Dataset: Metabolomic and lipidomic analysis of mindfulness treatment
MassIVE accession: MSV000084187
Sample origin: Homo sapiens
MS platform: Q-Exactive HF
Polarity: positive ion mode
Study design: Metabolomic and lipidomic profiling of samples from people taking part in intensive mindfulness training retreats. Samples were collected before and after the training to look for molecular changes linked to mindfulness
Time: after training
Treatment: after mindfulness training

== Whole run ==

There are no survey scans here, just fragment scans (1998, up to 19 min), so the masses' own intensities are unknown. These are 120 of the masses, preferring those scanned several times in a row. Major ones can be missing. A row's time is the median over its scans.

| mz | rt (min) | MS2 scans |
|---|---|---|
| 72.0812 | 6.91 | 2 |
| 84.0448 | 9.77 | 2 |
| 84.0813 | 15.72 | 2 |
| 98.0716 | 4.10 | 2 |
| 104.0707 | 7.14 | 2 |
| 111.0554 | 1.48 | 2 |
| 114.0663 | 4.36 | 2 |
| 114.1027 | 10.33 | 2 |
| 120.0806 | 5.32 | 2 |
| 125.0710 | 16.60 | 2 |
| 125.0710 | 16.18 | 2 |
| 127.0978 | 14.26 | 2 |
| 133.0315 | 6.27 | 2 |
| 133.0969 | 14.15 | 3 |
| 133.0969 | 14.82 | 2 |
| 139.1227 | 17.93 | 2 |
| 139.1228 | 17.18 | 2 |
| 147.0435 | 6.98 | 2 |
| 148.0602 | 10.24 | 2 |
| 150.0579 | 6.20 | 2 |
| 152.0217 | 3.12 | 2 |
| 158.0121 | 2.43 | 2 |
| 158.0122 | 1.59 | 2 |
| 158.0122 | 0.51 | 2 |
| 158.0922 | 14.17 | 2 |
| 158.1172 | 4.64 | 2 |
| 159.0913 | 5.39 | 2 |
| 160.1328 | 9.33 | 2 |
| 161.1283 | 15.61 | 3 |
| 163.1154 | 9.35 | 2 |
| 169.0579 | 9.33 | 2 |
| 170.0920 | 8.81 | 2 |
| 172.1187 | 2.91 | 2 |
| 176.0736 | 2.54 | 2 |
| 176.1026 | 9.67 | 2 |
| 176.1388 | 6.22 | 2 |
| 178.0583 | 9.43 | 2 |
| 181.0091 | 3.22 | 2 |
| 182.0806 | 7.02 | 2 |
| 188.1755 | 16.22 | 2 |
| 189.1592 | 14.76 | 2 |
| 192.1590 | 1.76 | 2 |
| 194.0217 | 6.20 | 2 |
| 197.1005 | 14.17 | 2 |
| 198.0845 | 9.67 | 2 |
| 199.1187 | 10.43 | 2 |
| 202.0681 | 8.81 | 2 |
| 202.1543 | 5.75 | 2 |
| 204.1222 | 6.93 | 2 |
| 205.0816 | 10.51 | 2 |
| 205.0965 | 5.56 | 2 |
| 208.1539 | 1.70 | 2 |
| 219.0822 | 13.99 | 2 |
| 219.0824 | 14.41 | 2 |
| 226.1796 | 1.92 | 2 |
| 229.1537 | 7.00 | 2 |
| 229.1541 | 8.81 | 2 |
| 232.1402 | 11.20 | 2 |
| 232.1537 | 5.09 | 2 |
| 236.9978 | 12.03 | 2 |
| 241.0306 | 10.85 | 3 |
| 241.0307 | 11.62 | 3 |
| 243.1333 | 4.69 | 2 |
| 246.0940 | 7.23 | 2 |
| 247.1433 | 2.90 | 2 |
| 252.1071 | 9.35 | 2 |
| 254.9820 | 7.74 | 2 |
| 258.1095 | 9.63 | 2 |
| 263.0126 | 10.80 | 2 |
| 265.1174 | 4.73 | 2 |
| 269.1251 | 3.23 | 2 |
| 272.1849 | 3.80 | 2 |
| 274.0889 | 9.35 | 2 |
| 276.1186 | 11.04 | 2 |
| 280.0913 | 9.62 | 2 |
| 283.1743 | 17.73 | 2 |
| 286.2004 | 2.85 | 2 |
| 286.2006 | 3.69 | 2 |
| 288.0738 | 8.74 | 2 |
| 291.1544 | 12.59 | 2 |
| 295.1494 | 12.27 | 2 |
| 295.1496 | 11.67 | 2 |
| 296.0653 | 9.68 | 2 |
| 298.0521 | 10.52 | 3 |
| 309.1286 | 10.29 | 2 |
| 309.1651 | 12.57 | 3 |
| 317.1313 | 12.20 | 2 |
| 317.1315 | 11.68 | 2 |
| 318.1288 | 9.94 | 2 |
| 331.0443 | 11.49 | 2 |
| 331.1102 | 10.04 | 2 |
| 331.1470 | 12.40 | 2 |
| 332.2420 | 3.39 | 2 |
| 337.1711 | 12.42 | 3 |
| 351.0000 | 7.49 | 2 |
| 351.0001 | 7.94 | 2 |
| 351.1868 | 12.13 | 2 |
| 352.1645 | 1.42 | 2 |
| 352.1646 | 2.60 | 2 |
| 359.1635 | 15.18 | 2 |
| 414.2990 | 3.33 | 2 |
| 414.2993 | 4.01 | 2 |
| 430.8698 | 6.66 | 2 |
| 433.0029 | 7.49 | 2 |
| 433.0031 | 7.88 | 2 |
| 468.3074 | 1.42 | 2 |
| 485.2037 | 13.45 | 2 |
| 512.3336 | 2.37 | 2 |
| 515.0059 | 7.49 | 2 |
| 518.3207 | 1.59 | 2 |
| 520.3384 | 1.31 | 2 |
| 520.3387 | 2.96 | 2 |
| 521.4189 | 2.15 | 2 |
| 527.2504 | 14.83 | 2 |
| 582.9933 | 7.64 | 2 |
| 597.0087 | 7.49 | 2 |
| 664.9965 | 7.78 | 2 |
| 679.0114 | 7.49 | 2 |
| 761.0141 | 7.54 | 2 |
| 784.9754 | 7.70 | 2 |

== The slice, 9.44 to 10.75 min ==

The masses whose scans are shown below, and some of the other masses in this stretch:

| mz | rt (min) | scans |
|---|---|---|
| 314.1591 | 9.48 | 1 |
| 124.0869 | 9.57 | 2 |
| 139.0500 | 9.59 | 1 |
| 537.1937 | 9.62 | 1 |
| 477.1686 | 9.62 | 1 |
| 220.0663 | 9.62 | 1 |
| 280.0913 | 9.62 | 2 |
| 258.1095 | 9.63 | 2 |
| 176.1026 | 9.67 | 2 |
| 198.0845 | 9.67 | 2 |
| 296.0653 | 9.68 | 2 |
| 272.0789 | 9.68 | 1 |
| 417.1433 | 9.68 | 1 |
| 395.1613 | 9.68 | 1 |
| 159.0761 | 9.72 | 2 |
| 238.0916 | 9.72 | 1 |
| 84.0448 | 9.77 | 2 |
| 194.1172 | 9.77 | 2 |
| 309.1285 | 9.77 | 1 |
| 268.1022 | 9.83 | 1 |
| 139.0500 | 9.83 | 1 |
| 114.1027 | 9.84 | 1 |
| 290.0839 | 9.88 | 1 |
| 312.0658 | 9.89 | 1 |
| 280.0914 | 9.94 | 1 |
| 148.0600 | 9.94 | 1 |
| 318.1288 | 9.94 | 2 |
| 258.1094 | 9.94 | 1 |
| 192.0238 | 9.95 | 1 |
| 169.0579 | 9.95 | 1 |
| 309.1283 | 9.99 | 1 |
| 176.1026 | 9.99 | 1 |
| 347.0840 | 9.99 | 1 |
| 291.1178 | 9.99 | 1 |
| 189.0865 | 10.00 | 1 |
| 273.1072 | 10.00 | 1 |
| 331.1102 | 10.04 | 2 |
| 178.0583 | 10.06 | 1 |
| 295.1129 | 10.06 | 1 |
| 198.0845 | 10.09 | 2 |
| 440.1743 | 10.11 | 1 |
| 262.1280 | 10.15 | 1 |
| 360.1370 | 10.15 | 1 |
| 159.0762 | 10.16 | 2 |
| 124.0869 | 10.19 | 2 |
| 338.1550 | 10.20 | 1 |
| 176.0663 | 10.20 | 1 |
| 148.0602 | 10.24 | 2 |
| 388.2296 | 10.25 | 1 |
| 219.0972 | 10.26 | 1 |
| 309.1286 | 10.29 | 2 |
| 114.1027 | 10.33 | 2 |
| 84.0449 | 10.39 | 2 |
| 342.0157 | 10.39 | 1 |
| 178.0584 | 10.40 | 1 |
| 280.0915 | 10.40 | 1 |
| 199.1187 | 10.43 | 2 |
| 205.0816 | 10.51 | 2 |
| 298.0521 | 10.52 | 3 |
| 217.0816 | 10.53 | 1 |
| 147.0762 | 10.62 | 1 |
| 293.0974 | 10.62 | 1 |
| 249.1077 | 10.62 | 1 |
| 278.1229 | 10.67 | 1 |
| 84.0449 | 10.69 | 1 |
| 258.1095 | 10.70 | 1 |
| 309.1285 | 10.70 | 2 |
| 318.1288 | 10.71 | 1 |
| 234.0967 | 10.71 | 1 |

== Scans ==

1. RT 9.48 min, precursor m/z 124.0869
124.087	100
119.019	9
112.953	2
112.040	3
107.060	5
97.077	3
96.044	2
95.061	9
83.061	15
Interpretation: Tentative composition C6H10N3+. A better scan would help confirm this. (p = 0.88).
Peak formulas, by exact mass: 124.087 = C6H10N3+ precursor | 107.060 = C6H7N2+ | 97.077 = C5H9N2+ | 95.061 = C5H7N2+ | 83.061 = C4H7N2+

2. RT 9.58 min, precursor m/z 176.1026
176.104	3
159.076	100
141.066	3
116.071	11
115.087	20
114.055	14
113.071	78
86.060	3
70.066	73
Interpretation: [M+H]+ of Citrulline (C6H13N3O3); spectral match. NC(=O)NCCCC(N)C(=O)O. Belongs to Carboxylic acids and derivatives.
Peak formulas, by exact mass: 176.104 = C6H14N3O3+ precursor | 159.076 = C6H11N2O3+ | 141.066 = C6H9N2O2+ | 116.071 = C5H10NO2+ (piece *CCCC(N)C(=O)O) | 115.087 = C5H11N2O+ | 114.055 = C5H8NO2+ | 113.071 = C5H9N2O+ | 86.060 = C4H8NO+ | 70.066 = C4H8N+

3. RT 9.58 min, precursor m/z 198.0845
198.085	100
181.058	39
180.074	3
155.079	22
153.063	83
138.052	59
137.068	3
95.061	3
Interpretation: Appears at about the same time as scan 2, and the two masses fit one molecule, C6H13N3O3, as [M+H]+ there and [M+Na]+ here. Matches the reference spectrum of Citrulline. Formula C6H13N3O3, ion [M+Na]+, structure NC(=O)NCCCC(N)C(=O)O. Belongs to Organic acids and derivatives > Carboxylic acids and derivatives.
Peak formulas, by exact mass: 198.085 = C6H13N3NaO3+ precursor | 181.058 = C6H10N2NaO3+ | 180.074 = C6H11N3NaO2+ | 155.079 = C5H12N2NaO2+ | 153.063 = C5H10N2NaO2+ | 138.052 = C5H9NNaO2+ | 137.068 = C5H10N2NaO+

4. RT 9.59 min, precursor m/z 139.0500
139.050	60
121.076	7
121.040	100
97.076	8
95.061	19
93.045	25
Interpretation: Likely Urocanic acid, O=C(O)C=Cc1cnc[nH]1 or a close isomer (C6H6N2O2, [M+H]+). (p = 0.75). Class: Azoles.
Peak formulas, by exact mass: 139.050 = C6H7N2O2+ precursor | 121.040 = C6H5N2O+ | 95.061 = C5H7N2+ | 93.045 = C5H5N2+
Candidates for C6H6N2O2 [M+H]+, with the chance of each: Urocanic acid, O=C(O)C=Cc1cnc[nH]1 (0.40) | none of these (0.60)

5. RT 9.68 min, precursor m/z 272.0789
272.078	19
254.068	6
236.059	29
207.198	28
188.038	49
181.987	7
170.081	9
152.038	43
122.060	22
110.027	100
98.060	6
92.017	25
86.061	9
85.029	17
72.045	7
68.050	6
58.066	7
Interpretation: Ranked ion formulas (unconfirmed): C8H18NO7S+, score 0.48. Losses from the precursor: 2 H2O to 236.059, C6H10O5 to 110.027, C6H12O6 to 92.017. By mass alone: 122.060 C7H8NO+, 98.060 C5H8NO+, 86.061 C4H8NO+, 85.029 C4H5O2+, 72.045 C3H6NO+, 68.050 C4H6N+.

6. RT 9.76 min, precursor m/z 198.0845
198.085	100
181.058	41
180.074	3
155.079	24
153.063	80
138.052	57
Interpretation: Comes out with scan 2, and together they fit one molecule, C6H13N3O3, as [M+H]+ there and [M+Na]+ here. Likely Citrulline, NC(=O)NCCCC(N)C(=O)O (C6H13N3O3, [M+Na]+). (p = 0.89). Class: Carboxylic acids and derivatives.
Peak formulas, by exact mass: 198.085 = C6H13N3NaO3+ precursor | 181.058 = C6H10N2NaO3+ | 155.079 = C5H12N2NaO2+ | 153.063 = C5H10N2NaO2+ | 138.052 = C5H9NNaO2+
Candidates for C6H13N3O3 [M+Na]+, with the chance of each: Citrulline, NC(=O)NCCCC(N)C(=O)O (0.89) | none of these (0.11)

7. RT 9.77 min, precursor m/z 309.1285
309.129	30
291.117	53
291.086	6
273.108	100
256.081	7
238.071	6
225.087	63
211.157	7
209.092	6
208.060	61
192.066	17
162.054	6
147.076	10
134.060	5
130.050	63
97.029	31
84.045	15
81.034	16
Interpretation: Tentatively NC(=O)CCC(NCC(=O)C(O)C(O)C(O)CO)C(=O)O or a related isomer (C11H20N2O8, [M+H]+). (p = 0.52). Class: Carboxylic acids and derivatives.
Peak formulas, by exact mass: 309.129 = C11H21N2O8+ precursor | 273.108 = C11H17N2O6+ | 238.071 = C11H12NO5+ | 225.087 = C10H13N2O4+ | 209.092 = C10H13N2O3+ | 208.060 = C10H10NO4+ | 192.066 = C10H10NO3+ | 147.076 = C5H11N2O3+ | 134.060 = C8H8NO+ | 130.050 = C5H8NO3+ | 97.029 = C5H5O2+ | 84.045 = C4H6NO+ | 81.034 = C5H5O+
Candidates for C11H20N2O8 [M+H]+, with the chance of each: NC(=O)CCC(NCC(=O)C(O)C(O)C(O)CO)C(=O)O (0.27) | NC(=O)CCC(NC(C=O)C(O)C(O)C(O)CO)C(=O)O (in silico) (0.03) | none of these (0.70)

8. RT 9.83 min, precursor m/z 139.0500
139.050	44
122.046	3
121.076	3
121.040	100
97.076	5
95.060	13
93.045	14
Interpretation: Likely Urocanic acid, O=C(O)C=Cc1cnc[nH]1 or a close isomer (C6H6N2O2, [M+H]+). (p = 0.75). Class: Azoles.
Peak formulas, by exact mass: 139.050 = C6H7N2O2+ precursor | 121.040 = C6H5N2O+ | 95.060 = C5H7N2+ | 93.045 = C5H5N2+
Candidates for C6H6N2O2 [M+H]+, with the chance of each: Urocanic acid, O=C(O)C=Cc1cnc[nH]1 (0.40) | none of these (0.60)

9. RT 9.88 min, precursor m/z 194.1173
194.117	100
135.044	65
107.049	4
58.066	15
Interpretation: [M]+ of C11H16NO2; best candidate, uncertain: (4-carboxyphenyl)methyl-trimethylazanium, C[N+](C)(C)Cc1ccc(C(=O)O)cc1. (p = 0.58).
Peak formulas, by exact mass: 194.117 = C11H16NO2+ precursor | 135.044 = C8H7O2+ | 107.049 = C7H7O+ | 58.066 = C3H8N+
Candidates for C11H16NO2 [M]+, with the chance of each: (4-carboxyphenyl)methyl-trimethylazanium, C[N+](C)(C)Cc1ccc(C(=O)O)cc1 (0.58) | (3-carboxyphenyl)methyl-trimethylazanium, C[N+](C)(C)Cc1cccc(C(=O)O)c1 (0.06) | none of these (0.36)

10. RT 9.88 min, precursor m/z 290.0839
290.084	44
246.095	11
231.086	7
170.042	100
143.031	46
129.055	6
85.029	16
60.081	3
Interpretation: Likely formula C9H17NO8 ([M+Na]+, ion C9H17NNaO8+). (p = 0.72). Class: Carboxylic acids and derivatives.
Peak formulas, by exact mass: 290.084 = C9H17NNaO8+ precursor | 246.095 = C8H17NNaO6+ | 170.042 = C5H9NNaO4+ | 143.031 = C4H8NaO4+ | 129.055 = C6H9O3+ | 85.029 = C4H5O2+
Candidates for C9H17NO8 [M+Na]+, with the chance of each: Neuraminic acid, NC1C(O)CC(O)(C(=O)O)OC1C(O)C(O)CO (0.10) | O=CC(NC(CO)C(=O)O)C(O)C(O)C(O)CO (in silico) (0.04) | none of these (0.86)

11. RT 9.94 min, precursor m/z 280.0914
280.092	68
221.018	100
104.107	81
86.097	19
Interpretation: Best structure, with high confidence: Glycero-3-phosphocholine, C[N+](C)(C)CCOP(=O)([O-])OCC(O)CO (C8H20NO6P, [M+Na]+). (p = 0.98). Class: Glycerophospholipids.
Peak formulas, by exact mass: 280.092 = C8H20NNaO6P+ precursor | 221.018 = C5H11NaO6P+ (piece *CCOP(=O)([O-])OCC(O)CO) | 104.107 = C5H14NO+ choline | 86.097 = C5H12N+
Candidates for C8H20NO6P [M+Na]+, with the chance of each: Glycero-3-phosphocholine, C[N+](C)(C)CCOP(=O)([O-])OCC(O)CO (0.98) | none of these (0.02)

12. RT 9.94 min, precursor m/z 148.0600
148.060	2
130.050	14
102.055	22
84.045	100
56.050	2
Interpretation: Best structure, with high confidence: glutamic acid, NC(CCC(=O)O)C(=O)O (C5H9NO4, [M+H]+). (p = 0.94). Class: Carboxylic acids and derivatives.
Peak formulas, by exact mass: 148.060 = C5H10NO4+ precursor | 130.050 = C5H8NO3+ | 102.055 = C4H8NO2+ | 84.045 = C4H6NO+
Candidates for C5H9NO4 [M+H]+, with the chance of each: glutamic acid, NC(CCC(=O)O)C(=O)O (0.94) | none of these (0.06)

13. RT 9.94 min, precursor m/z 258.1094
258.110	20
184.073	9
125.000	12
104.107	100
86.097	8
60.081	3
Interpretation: Comes out with scan 11, and the two masses fit one molecule, C8H20NO6P, as [M+Na]+ there and [M+H]+ here. Level 2: Glycero-3-phosphocholine | C8H20NO6P | [M+H]+ | C[N+](C)(C)CCOP(=O)([O-])OCC(O)CO. (Lipids and lipid-like molecules > Glycerophospholipids).
Peak formulas, by exact mass: 258.110 = C8H21NO6P+ precursor | 184.073 = C5H15NO4P+ | 125.000 = C2H6O4P+ | 104.107 = C5H14NO+ | 86.097 = C5H12N+ | 60.081 = C3H10N+

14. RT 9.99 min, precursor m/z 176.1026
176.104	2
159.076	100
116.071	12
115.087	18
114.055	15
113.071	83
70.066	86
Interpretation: Neutral formula C6H13N3O3 ([M+H]+); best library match Citrulline, SMILES C(CCC(N)C(=O)O)NC(N)=O. (Organic acids and derivatives > Carboxylic acids and derivatives).
Peak formulas, by exact mass: 176.104 = C6H14N3O3+ precursor | 159.076 = C6H11N2O3+ | 116.071 = C5H10NO2+ (piece *CCCC(N)C(=O)O) | 115.087 = C5H11N2O+ | 114.055 = C5H8NO2+ | 113.071 = C5H9N2O+ | 70.066 = C4H8N+

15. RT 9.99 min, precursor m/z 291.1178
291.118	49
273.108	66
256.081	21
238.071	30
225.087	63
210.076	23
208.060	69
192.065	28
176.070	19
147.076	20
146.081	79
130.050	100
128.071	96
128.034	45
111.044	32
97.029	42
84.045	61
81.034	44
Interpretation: Tentative composition C11H19N2O7+. (p = 0.85). Class: Carboxylic acids and derivatives.
Peak formulas, by exact mass: 291.118 = C11H19N2O7+ precursor | 273.108 = C11H17N2O6+ | 256.081 = C11H14NO6+ | 238.071 = C11H12NO5+ | 225.087 = C10H13N2O4+ | 210.076 = C10H12NO4+ | 208.060 = C10H10NO4+ | 192.065 = C10H10NO3+ | 176.070 = C10H10NO2+ | 147.076 = C5H11N2O3+ | 146.081 = C6H12NO3+ | 130.050 = C5H8NO3+ | 128.071 = C6H10NO2+ | 128.034 = C5H6NO3+ | 111.044 = C6H7O2+ | 97.029 = C5H5O2+ | 84.045 = C4H6NO+ | 81.034 = C5H5O+

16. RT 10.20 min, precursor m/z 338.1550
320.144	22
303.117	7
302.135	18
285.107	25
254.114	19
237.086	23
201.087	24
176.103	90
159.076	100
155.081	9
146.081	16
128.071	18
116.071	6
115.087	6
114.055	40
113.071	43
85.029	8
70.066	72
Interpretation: Tentatively NC(=O)NCCCC(NC1OC(CO)C(O)C(O)C1O)C(=O)O or a related isomer (C12H23N3O8, [M+H]+). (p = 0.50). Class: Carboxylic acids and derivatives.
Peak formulas, by exact mass: 302.135 = C12H20N3O6+ | 285.107 = C12H17N2O6+ | 254.114 = C11H16N3O4+ | 201.087 = C8H13N2O4+ | 176.103 = C6H14N3O3+ | 159.076 = C6H11N2O3+ | 155.081 = C7H11N2O2+ | 146.081 = C6H12NO3+ | 128.071 = C6H10NO2+ | 116.071 = C5H10NO2+ | 115.087 = C5H11N2O+ | 114.055 = C5H8NO2+ | 113.071 = C5H9N2O+ | 85.029 = C4H5O2+ | 70.066 = C4H8N+
Candidates for C12H23N3O8 [M+H]+, with the chance of each: NC(=O)NCCCC(NC1OC(CO)C(O)C(O)C1O)C(=O)O (0.41) | NC(=O)NCCCC(NC1(CO)OC(CO)C(O)C1O)C(=O)O (0.05) | NC(=O)NCCCC(NCC1(O)OC(CO)C(O)C1O)C(=O)O (in silico) (0.03) | none of these (0.51)

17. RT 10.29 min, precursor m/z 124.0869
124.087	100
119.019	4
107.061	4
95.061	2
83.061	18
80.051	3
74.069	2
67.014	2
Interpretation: Composition C6H10N3+; not identified further. (p = 0.96).
Peak formulas, by exact mass: 124.087 = C6H10N3+ precursor | 107.061 = C6H7N2+ | 95.061 = C5H7N2+ | 83.061 = C4H7N2+ | 80.051 = C5H6N+

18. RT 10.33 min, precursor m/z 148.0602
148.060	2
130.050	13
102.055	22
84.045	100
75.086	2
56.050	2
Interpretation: Best structure, with high confidence: glutamic acid, NC(CCC(=O)O)C(=O)O (C5H9NO4, [M+H]+). (p = 0.94). Class: Carboxylic acids and derivatives.
Peak formulas, by exact mass: 148.060 = C5H10NO4+ precursor | 130.050 = C5H8NO3+ | 102.055 = C4H8NO2+ | 84.045 = C4H6NO+
Candidates for C5H9NO4 [M+H]+, with the chance of each: glutamic acid, NC(CCC(=O)O)C(=O)O (0.94) | none of these (0.06)

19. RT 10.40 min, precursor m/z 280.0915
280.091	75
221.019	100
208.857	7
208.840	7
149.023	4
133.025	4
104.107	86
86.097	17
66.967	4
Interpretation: Best structure, with high confidence: Glycero-3-phosphocholine, C[N+](C)(C)CCOP(=O)([O-])OCC(O)CO (C8H20NO6P, [M+Na]+). (p = 0.97). Class: Glycerophospholipids.
Peak formulas, by exact mass: 280.091 = C8H20NNaO6P+ precursor | 221.019 = C5H11NaO6P+ (piece *CCOP(=O)([O-])OCC(O)CO) | 104.107 = C5H14NO+ choline | 86.097 = C5H12N+
Candidates for C8H20NO6P [M+Na]+, with the chance of each: Glycero-3-phosphocholine, C[N+](C)(C)CCOP(=O)([O-])OCC(O)CO (0.97) | none of these (0.03)

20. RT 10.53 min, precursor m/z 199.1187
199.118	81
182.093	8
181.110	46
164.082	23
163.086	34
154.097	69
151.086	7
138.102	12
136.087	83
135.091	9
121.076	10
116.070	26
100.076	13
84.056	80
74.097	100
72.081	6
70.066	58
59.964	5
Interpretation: Likely 2-amino-5-(1H-imidazol-2-ylamino)pentanoic acid, NC(CCCNc1ncc[nH]1)C(=O)O (C8H14N4O2, [M+H]+). (p = 0.77). Class: Carboxylic acids and derivatives.
Peak formulas, by exact mass: 199.118 = C8H15N4O2+ precursor | 182.093 = C8H12N3O2+ | 164.082 = C8H10N3O+ | 154.097 = C7H12N3O+ | 138.102 = C7H12N3+ | 136.087 = C7H10N3+ | 121.076 = C7H9N2+ | 116.070 = C5H10NO2+ (piece *CCCC(N)C(=O)O) | 100.076 = C5H10NO+ | 84.056 = C3H6N3+ | 74.097 = C4H12N+ | 72.081 = C4H10N+ | 70.066 = C4H8N+
Candidates for C8H14N4O2 [M+H]+, with the chance of each: 2-amino-5-(1H-imidazol-2-ylamino)pentanoic acid, NC(CCCNc1ncc[nH]1)C(=O)O (0.77) | none of these (0.23)

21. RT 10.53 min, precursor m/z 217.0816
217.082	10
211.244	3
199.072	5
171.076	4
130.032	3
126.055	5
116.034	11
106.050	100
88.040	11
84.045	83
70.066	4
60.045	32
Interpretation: Tentatively O=C1CCC(C(=O)NC(CO)C(=O)O)N1 or a related isomer (C8H12N2O5, [M+H]+). (p = 0.57). Class: Carboxylic acids and derivatives.
Peak formulas, by exact mass: 217.082 = C8H13N2O5+ precursor | 199.072 = C8H11N2O4+ | 126.055 = C6H8NO2+ | 116.034 = C4H6NO3+ | 106.050 = C3H8NO3+ | 88.040 = C3H6NO2+ | 84.045 = C4H6NO+ | 70.066 = C4H8N+ | 60.045 = C2H6NO+

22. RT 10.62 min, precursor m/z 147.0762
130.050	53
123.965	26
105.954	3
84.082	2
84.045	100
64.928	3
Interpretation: Composition C5H11N2O3+; not identified further. (p = 1.00). Class: Carboxylic acids and derivatives.
Peak formulas, by exact mass: 130.050 = C5H8NO3+ | 84.045 = C4H6NO+

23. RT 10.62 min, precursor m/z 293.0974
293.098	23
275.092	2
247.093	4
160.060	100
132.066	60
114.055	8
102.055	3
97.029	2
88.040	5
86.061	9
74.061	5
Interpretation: C10H16N2O8, seen as [M+H]+. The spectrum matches EDTA, O=C(O)CN(CCN(CC(=O)O)CC(=O)O)CC(=O)O (MSI level 2). (Carboxylic acids and derivatives).
Peak formulas, by exact mass: 293.098 = C10H17N2O8+ precursor | 247.093 = C9H15N2O6+ | 160.060 = C6H10NO4+ (piece *CCN(CC(=O)O)CC(=O)O) | 132.066 = C5H10NO3+ | 114.055 = C5H8NO2+ | 102.055 = C4H8NO2+ | 88.040 = C3H6NO2+ | 86.061 = C4H8NO+ | 74.061 = C3H8NO+

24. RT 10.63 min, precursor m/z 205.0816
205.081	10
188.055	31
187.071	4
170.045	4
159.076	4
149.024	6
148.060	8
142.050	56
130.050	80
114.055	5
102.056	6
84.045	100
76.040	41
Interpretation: [M+H]+, C7H12N2O5, NC(CCC(=O)NCC(=O)O)C(=O)O, Glutamylglycine [level 2]. Compound class: Organic acids and derivatives / Carboxylic acids and derivatives.
Peak formulas, by exact mass: 205.081 = C7H13N2O5+ precursor | 188.055 = C7H10NO5+ | 159.076 = C6H11N2O3+ | 142.050 = C6H8NO3+ | 130.050 = C5H8NO3+ | 114.055 = C5H8NO2+ | 102.056 = C4H8NO2+ (piece *CCC(N)C(=O)O) | 84.045 = C4H6NO+ | 76.040 = C2H6NO2+

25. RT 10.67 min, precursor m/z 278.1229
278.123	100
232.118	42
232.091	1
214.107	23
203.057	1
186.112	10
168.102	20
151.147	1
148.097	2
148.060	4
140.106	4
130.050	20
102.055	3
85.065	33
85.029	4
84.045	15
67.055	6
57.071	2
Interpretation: Likely formula C11H19NO7 ([M+H]+, ion C11H20NO7+). (p = 1.00). Class: Carboxylic acids and derivatives.
Peak formulas, by exact mass: 278.123 = C11H20NO7+ precursor | 232.118 = C10H18NO5+ | 214.107 = C10H16NO4+ | 186.112 = C9H16NO3+ | 168.102 = C9H14NO2+ | 148.060 = C5H10NO4+ | 140.106 = C8H14NO+ | 130.050 = C5H8NO3+ | 102.055 = C4H8NO2+ | 85.065 = C5H9O+ | 85.029 = C4H5O2+ | 84.045 = C4H6NO+ | 67.055 = C5H7+

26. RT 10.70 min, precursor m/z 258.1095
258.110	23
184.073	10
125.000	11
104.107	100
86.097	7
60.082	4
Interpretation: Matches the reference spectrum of Glycero-3-phosphocholine. Formula C8H20NO6P, ion [M+H]+, structure O(CC[N+](C)(C)C)P(=O)([O-])OCC(O)CO. Class: Glycerophospholipids.
Peak formulas, by exact mass: 258.110 = C8H21NO6P+ precursor | 184.073 = C5H15NO4P+ | 125.000 = C2H6O4P+ | 104.107 = C5H14NO+ | 86.097 = C5H12N+ | 60.082 = C3H10N+

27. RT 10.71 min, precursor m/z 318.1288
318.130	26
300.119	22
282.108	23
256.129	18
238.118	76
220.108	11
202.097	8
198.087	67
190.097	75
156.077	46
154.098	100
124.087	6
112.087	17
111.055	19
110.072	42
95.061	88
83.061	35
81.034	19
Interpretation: Likely formula C12H19N3O7 ([M+H]+, ion C12H20N3O7+). (p = 0.99). Class: Carboxylic acids and derivatives.
Peak formulas, by exact mass: 318.130 = C12H20N3O7+ precursor | 300.119 = C12H18N3O6+ | 282.108 = C12H16N3O5+ | 256.129 = C11H18N3O4+ | 238.118 = C11H16N3O3+ | 220.108 = C11H14N3O2+ | 202.097 = C11H12N3O+ | 198.087 = C8H12N3O3+ | 190.097 = C10H12N3O+ | 156.077 = C6H10N3O2+ | 154.098 = C7H12N3O+ | 124.087 = C6H10N3+ | 112.087 = C5H10N3+ | 111.055 = C5H7N2O+ | 110.072 = C5H8N3+ | 95.061 = C5H7N2+ | 83.061 = C4H7N2+ | 81.034 = C5H5O+
Candidates for C12H19N3O7 [M+H]+, with the chance of each: O=CC(NC(Cc1cnc[nH]1)C(=O)O)C(O)C(O)C(O)CO (in silico) (0.14) | O=C(O)C(Cc1cnc[nH]1)NC1OC(CO)C(O)C(O)C1O (0.04) | none of these (0.82)

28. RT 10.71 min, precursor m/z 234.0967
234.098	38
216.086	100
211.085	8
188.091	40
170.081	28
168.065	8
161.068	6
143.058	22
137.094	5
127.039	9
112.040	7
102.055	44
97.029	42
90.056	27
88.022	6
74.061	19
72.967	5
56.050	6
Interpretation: Composition C9H16NO6+; not identified further. (p = 1.00). Class: Carboxylic acids and derivatives.
Peak formulas, by exact mass: 234.098 = C9H16NO6+ precursor | 216.086 = C9H14NO5+ | 188.091 = C8H14NO4+ | 170.081 = C8H12NO3+ | 168.065 = C8H10NO3+ | 127.039 = C6H7O3+ | 112.040 = C5H6NO2+ | 102.055 = C4H8NO2+ | 97.029 = C5H5O2+ | 90.056 = C3H8NO2+ | 74.061 = C3H8NO+ | 56.050 = C3H6N+

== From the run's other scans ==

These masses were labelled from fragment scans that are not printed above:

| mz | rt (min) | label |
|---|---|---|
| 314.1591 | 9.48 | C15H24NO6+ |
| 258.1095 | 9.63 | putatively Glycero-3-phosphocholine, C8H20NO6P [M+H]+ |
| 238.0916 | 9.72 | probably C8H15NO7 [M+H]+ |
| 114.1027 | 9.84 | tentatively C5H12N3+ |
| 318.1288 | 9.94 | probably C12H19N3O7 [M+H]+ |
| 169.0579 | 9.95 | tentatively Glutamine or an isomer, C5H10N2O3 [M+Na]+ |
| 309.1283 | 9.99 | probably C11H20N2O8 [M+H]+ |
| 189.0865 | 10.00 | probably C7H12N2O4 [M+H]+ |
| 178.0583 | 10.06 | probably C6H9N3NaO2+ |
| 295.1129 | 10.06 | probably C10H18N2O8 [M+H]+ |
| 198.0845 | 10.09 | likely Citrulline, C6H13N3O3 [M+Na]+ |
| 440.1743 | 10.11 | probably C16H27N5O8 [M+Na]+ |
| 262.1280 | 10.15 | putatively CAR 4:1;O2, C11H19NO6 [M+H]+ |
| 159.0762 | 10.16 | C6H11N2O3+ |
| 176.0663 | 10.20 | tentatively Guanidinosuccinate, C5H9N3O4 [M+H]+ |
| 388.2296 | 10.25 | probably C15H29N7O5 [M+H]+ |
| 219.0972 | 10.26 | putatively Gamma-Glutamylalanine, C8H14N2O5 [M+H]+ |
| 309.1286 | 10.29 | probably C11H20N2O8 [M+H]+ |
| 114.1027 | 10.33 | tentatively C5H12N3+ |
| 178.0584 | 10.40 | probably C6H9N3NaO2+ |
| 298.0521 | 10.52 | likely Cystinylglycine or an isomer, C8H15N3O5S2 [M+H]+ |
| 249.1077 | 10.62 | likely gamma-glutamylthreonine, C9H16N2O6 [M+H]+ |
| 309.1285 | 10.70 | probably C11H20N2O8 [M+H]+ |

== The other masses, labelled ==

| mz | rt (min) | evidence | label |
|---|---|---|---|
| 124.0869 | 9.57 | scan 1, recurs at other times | tentatively C6H10N3+ (perhaps background, or a peak's tail) |
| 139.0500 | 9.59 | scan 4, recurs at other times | likely Urocanic acid or an isomer, C6H6N2O2 [M+H]+ (perhaps background, or a peak's tail) |
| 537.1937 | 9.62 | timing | probably [2M+Na]+ of the molecule that gives 258.1095 (putatively Glycero-3-phosphocholine) |
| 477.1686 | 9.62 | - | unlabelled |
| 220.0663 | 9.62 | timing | probably [M+2Na-H]+ of the molecule that gives 176.1026 (putatively Citrulline) |
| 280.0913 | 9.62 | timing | probably [M+Na]+ of the molecule that gives 258.1095 (putatively Glycero-3-phosphocholine) |
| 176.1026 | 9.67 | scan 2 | putatively Citrulline, C6H13N3O3 [M+H]+ |
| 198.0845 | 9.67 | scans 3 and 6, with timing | probably [M+Na]+ of the molecule that gives 176.1026 (putatively Citrulline) |
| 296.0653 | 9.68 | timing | probably [M+K]+ of the molecule that gives 258.1095 (putatively Glycero-3-phosphocholine) |
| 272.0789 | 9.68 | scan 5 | unlabelled |
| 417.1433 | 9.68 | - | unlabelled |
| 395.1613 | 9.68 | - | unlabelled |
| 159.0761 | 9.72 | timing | probably [M+H-NH3]+ of the molecule that gives 176.1026 (putatively Citrulline) |
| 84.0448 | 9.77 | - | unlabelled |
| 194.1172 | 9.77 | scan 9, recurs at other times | tentatively (4-carboxyphenyl)methyl-trimethylazanium, C11H16NO2 [M]+, usually a lab contaminant (perhaps background, or a peak's tail) |
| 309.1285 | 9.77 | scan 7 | tentatively NC(=O)CCC(NCC(=O)C(O)C(O)C(O)CO)C(=O)O or an isomer, C11H20N2O8 [M+H]+ |
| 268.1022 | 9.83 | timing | probably [M+H]+ of the molecule that gives 290.0839 (C9H17NO8) |
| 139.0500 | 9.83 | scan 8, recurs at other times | likely Urocanic acid or an isomer, C6H6N2O2 [M+H]+ (perhaps background, or a peak's tail) |
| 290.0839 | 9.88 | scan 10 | probably C9H17NO8 [M+Na]+ |
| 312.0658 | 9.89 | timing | probably [M+2Na-H]+ of the molecule that gives 290.0839 (C9H17NO8) |
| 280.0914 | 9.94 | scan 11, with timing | probably [M+Na]+ of the molecule that gives 258.1094 (putatively Glycero-3-phosphocholine) |
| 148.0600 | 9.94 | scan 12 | glutamic acid, C5H9NO4 [M+H]+ |
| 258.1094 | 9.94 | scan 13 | putatively Glycero-3-phosphocholine, C8H20NO6P [M+H]+ |
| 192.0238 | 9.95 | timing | probably [M+2Na-H]+ of the molecule that gives 148.0600 (glutamic acid) |
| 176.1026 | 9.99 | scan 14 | putatively Citrulline, C6H13N3O3 [M+H]+ |
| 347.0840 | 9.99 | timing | probably [M+K]+ of the molecule that gives 309.1283 (C11H20N2O8) |
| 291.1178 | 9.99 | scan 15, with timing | probably [M+H-H2O]+ of the molecule that gives 309.1283 (C11H20N2O8) |
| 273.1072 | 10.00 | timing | probably [M+H-2H2O]+ of the molecule that gives 309.1283 (C11H20N2O8) |
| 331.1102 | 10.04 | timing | probably [M+Na]+ of the molecule that gives 309.1283 (C11H20N2O8) |
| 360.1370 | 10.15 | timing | probably [M+Na]+ of the molecule that gives 338.1550 (tentatively NC(=O)NCCCC(NC1OC(CO)C(O)C(O)C1O)C(=O)O or an isomer) |
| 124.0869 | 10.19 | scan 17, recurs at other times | C6H10N3+ (perhaps background, or a peak's tail) |
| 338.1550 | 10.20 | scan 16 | tentatively NC(=O)NCCCC(NC1OC(CO)C(O)C(O)C1O)C(=O)O or an isomer, C12H23N3O8 [M+H]+ |
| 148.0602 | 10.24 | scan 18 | glutamic acid, C5H9NO4 [M+H]+ |
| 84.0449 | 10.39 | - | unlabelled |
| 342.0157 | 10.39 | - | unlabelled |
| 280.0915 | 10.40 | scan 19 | Glycero-3-phosphocholine, C8H20NO6P [M+Na]+ |
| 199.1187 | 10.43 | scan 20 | likely 2-amino-5-(1H-imidazol-2-ylamino)pentanoic acid, C8H14N4O2 [M+H]+ |
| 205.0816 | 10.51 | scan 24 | putatively Glutamylglycine, C7H12N2O5 [M+H]+ |
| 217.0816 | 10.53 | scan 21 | tentatively O=C1CCC(C(=O)NC(CO)C(=O)O)N1 or an isomer, C8H12N2O5 [M+H]+ |
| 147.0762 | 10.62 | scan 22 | C5H11N2O3+ |
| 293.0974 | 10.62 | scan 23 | putatively EDTA, C10H16N2O8 [M+H]+, usually a lab contaminant |
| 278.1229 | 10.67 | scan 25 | probably C11H19NO7 [M+H]+ |
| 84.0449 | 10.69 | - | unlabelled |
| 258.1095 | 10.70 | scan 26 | putatively Glycero-3-phosphocholine, C8H20NO6P [M+H]+ |
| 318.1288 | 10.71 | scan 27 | probably C12H19N3O7 [M+H]+ |
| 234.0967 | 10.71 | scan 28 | C9H16NO6+ |

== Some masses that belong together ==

- At 9.63 min, 4 masses probably come from one molecule, putatively Glycero-3-phosphocholine (C8H20NO6P): 258.1095 [M+H]+, 280.0913 [M+Na]+, 296.0653 [M+K]+ and 537.1937 [2M+Na]+.
- At 9.67 min, 4 masses probably come from one molecule, putatively Citrulline (C6H13N3O3): 176.1026 [M+H]+, 198.0845 [M+Na]+, 220.0663 [M+2Na-H]+ and 159.0761 [M+H-NH3]+.
- At 9.88 min, 3 masses probably come from one molecule, C9H17NO8: 290.0839 [M+Na]+, 268.1022 [M+H]+ and 312.0658 [M+2Na-H]+.
- At 9.94 min, 2 masses probably come from one molecule, glutamic acid (C5H9NO4): 148.0600 [M+H]+ and 192.0238 [M+2Na-H]+.
- At 9.94 min, 2 masses probably come from one molecule, putatively Glycero-3-phosphocholine (C8H20NO6P): 258.1094 [M+H]+ and 280.0914 [M+Na]+.
- At 9.99 min, 5 masses probably come from one molecule, C11H20N2O8: 309.1283 [M+H]+, 331.1102 [M+Na]+, 347.0840 [M+K]+, 291.1178 [M+H-H2O]+ and 273.1072 [M+H-2H2O]+.
- At 10.20 min, 2 masses probably come from one molecule, tentatively NC(=O)NCCCC(NC1OC(CO)C(O)C(O)C1O)C(=O)O or an isomer (C12H23N3O8): 338.1550 [M+H]+ and 360.1370 [M+Na]+.